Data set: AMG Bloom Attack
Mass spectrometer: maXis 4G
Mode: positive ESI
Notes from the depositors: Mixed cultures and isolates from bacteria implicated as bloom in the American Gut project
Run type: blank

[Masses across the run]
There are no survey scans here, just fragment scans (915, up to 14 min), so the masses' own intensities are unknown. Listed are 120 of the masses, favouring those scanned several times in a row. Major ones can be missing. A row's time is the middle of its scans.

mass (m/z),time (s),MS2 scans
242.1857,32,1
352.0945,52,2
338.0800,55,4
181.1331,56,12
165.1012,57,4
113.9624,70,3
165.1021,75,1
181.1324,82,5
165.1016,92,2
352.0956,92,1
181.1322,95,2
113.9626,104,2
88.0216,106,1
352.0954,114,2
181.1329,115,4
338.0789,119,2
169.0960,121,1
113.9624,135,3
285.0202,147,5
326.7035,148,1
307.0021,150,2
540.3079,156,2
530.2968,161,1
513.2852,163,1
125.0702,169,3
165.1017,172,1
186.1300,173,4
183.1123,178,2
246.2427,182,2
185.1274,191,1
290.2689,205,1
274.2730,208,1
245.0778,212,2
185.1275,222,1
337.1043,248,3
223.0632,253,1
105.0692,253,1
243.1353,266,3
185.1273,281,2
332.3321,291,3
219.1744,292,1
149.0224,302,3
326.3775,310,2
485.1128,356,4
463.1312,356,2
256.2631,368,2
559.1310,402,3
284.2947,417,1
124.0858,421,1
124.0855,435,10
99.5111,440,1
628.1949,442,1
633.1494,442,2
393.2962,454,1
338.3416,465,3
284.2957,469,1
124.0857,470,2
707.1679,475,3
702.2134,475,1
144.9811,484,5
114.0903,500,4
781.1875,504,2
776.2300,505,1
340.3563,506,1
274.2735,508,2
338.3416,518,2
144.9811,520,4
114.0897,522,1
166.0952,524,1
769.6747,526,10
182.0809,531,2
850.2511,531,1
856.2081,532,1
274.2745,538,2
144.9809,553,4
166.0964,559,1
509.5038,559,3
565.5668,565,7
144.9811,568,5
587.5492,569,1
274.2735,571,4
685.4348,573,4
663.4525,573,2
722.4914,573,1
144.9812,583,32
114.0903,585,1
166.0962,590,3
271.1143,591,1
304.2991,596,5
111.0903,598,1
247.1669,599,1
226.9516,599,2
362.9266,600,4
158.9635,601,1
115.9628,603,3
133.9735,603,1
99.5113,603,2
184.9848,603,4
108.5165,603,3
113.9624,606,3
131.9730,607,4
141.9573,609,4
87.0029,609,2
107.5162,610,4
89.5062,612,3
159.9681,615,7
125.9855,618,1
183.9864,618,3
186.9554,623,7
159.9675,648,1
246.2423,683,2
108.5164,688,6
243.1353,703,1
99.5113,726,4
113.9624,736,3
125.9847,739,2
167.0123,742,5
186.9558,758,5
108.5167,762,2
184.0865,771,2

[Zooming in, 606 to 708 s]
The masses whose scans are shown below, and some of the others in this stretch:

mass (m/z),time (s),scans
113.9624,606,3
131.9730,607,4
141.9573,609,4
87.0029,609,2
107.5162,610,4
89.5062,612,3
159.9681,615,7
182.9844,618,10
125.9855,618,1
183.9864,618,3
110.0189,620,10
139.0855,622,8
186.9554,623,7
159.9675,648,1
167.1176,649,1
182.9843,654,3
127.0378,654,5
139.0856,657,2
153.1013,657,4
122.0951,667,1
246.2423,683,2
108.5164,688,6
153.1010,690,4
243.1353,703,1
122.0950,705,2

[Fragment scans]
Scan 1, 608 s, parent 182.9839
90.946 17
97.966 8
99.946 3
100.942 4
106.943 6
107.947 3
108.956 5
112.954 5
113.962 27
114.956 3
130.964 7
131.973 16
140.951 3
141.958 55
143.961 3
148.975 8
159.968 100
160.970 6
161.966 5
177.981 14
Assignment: Likely inorganic or metal-containing ion. (p = 0.80)

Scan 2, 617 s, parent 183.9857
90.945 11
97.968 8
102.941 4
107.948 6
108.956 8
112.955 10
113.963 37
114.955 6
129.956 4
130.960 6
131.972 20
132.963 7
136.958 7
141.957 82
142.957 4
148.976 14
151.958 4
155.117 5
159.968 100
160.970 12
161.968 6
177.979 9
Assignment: Likely inorganic or metal-containing ion. (p = 0.80)

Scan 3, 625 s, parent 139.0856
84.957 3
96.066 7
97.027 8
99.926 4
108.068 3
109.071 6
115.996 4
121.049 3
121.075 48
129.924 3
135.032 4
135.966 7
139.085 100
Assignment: Ion C7H11N2O+, likely [M+H]+ of C7H10N2O; structure open. A better scan would help confirm this. (p = 0.86).
Possible structures for C7H10N2O [M+H]+ (probability): 2-(3-methylpyrazin-2-yl)ethanol, Cc1nccnc1CCO, p=0.27; 2-(6-methylpyrazin-2-yl)ethanol, Cc1cncc(CCO)n1, p=0.19; 2-(5-methylpyrazin-2-yl)ethanol, Cc1cnc(CCO)cn1, p=0.04; 3-(2-methyl-1H-imidazol-5-yl)prop-2-en-1-ol, Cc1ncc(C=CCO)[nH]1, p=0.03; other, p=0.47
Assigned peaks: 139.085 precursor; 121.075 C7H9N2+

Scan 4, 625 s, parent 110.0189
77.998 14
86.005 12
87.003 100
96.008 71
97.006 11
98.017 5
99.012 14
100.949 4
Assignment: Likely inorganic or metal-containing ion. (p = 0.81)

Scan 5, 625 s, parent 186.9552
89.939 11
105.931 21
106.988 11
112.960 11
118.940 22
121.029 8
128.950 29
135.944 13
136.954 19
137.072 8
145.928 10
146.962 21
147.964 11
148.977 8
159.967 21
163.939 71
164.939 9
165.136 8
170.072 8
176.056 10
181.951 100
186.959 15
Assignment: Likely inorganic or metal-containing ion. A better scan would help confirm this. (p = 0.78)

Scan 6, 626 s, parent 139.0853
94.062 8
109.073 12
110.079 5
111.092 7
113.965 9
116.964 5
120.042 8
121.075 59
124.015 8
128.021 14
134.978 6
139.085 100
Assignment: Ion C7H11N2O+, likely [M+H]+ of C7H10N2O; structure open. A better scan would help confirm this. (p = 0.87).
Possible structures for C7H10N2O [M+H]+ (probability): (3,4-diaminophenyl)methanol, Nc1ccc(CO)cc1N, p=0.10; (5-cyclopropyl-1H-imidazol-2-yl)methanol, OCc1ncc(C2CC2)[nH]1, p=0.07; (5,6-dimethylpyrazin-2-yl)methanol, Cc1ncc(CO)nc1C, p=0.03; other, p=0.80
Assigned peaks: 139.085 precursor; 121.075 C7H9N2+; 111.092 C6H11N2+

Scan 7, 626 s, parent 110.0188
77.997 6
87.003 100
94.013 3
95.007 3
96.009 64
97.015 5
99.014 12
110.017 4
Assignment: Likely inorganic or metal-containing ion. (p = 0.81)

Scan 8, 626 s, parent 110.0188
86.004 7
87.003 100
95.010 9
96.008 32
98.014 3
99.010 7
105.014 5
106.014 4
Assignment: Likely inorganic or metal-containing ion. (p = 0.81)

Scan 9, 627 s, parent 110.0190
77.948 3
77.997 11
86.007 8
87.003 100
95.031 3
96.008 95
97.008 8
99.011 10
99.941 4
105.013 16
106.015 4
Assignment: Likely inorganic or metal-containing ion. (p = 0.81)

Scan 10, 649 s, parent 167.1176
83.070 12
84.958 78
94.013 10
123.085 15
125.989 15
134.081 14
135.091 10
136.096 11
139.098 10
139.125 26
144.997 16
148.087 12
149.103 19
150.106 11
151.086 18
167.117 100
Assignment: Best ion formula, uncertain: C9H15N2O+. A better scan would help confirm this.

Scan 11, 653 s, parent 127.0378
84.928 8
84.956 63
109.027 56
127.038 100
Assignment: Best ion formula, uncertain: C6H7O3+. A better scan would help confirm this.

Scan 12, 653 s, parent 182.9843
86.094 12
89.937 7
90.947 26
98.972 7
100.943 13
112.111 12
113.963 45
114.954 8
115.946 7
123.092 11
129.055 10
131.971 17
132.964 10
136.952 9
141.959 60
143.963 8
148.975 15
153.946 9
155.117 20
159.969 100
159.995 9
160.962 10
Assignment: Likely inorganic or metal-containing ion. A better scan would help confirm this. (p = 0.78)

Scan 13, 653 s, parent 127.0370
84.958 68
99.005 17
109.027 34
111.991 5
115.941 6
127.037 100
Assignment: Likely inorganic or metal-containing ion. A better scan would help confirm this. (p = 0.73)

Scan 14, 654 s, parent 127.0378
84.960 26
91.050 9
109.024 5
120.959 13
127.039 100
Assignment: Best ion formula, uncertain: C6H7O3+. A better scan would help confirm this.

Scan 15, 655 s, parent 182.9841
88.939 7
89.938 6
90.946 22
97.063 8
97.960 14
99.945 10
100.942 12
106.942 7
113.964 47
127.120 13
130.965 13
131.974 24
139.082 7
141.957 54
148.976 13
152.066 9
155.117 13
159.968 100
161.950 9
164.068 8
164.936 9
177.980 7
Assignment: Likely inorganic or metal-containing ion. A better scan would help confirm this. (p = 0.78)

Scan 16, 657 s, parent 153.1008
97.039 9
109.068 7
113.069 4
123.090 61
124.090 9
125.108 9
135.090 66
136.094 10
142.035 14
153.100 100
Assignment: Ion C8H13N2O+, likely [M+H]+ of C8H12N2O; structure open. (p = 0.93).
Assigned peaks: 153.100 precursor; 135.090 C8H11N2+; 125.108 C7H13N2+; 123.090 C7H11N2+; 97.039 C4H5N2O+

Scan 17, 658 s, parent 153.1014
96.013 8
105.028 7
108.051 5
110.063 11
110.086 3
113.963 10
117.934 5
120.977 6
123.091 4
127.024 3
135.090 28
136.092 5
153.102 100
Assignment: Ion formula C8H13N2O+; adduct and structure open. A better scan would help confirm this.

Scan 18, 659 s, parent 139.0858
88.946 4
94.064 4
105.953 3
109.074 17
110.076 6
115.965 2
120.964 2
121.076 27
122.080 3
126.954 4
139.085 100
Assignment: Ion C7H11N2O+, likely [M+H]+ of C7H10N2O; structure open. A better scan would help confirm this. (p = 0.81).
Possible structures for C7H10N2O [M+H]+ (probability): 3-(2-methyl-1H-imidazol-5-yl)prop-2-en-1-ol, Cc1ncc(C=CCO)[nH]1, p=0.07; 3-(5-methyl-1H-imidazol-4-yl)prop-2-en-1-ol, Cc1[nH]cnc1C=CCO, p=0.06; other, p=0.87
Assigned peaks: 139.085 precursor; 121.076 C7H9N2+; 109.074 C6H9N2+; 94.064 C6H8N+

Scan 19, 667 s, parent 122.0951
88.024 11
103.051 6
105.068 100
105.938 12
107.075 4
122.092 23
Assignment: Ion formula C8H12N+; adduct and structure open. (p = 0.92).
Assigned peaks: 105.068 C8H9+

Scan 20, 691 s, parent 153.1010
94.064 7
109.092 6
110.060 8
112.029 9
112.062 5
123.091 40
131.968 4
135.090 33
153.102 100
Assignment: Best ion formula, uncertain: C8H13N2O+. (p = 0.53).
Assigned peaks: 153.102 precursor; 135.090 C8H11N2+; 123.091 C7H11N2+; 110.060 C6H8NO+; 94.064 C6H8N+

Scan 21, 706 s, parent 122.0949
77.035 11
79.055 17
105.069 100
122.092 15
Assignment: Ion formula C8H12N+; adduct and structure open. (p = 1.00). Likely class: Benzene and substituted derivatives.
Assigned peaks: 105.069 C8H9+; 79.055 C6H7+

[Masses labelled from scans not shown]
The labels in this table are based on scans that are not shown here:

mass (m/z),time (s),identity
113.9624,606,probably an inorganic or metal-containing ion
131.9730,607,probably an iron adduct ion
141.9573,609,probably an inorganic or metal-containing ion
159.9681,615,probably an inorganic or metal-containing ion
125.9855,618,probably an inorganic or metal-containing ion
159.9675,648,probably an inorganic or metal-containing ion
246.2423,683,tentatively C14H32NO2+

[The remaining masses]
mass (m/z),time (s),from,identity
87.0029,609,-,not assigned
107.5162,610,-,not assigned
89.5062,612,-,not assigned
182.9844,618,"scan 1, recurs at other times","probably an inorganic or metal-containing ion (perhaps background, or a peak's tail)"
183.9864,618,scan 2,probably an inorganic or metal-containing ion
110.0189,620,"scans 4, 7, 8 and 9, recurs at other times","probably an inorganic or metal-containing ion (perhaps background, or a peak's tail)"
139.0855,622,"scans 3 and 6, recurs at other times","probably C7H10N2O [M+H]+ (perhaps background, or a peak's tail)"
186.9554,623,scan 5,probably an inorganic or metal-containing ion
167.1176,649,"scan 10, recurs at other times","tentatively C9H15N2O+ (perhaps background, or a peak's tail)"
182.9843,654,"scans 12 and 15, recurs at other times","probably an inorganic or metal-containing ion (perhaps background, or a peak's tail)"
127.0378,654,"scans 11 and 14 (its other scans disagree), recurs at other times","tentatively C6H7O3+ (perhaps background, or a peak's tail)"
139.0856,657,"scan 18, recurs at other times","probably C7H10N2O [M+H]+ (perhaps background, or a peak's tail)"
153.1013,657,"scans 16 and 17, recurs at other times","probably C8H12N2O [M+H]+ (perhaps background, or a peak's tail)"
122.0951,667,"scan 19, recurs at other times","C8H12N+ (perhaps background, or a peak's tail)"
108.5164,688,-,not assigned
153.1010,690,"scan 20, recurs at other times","tentatively C8H13N2O+ (perhaps background, or a peak's tail)"
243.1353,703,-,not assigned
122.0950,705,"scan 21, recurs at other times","C8H12N+ (perhaps background, or a peak's tail)"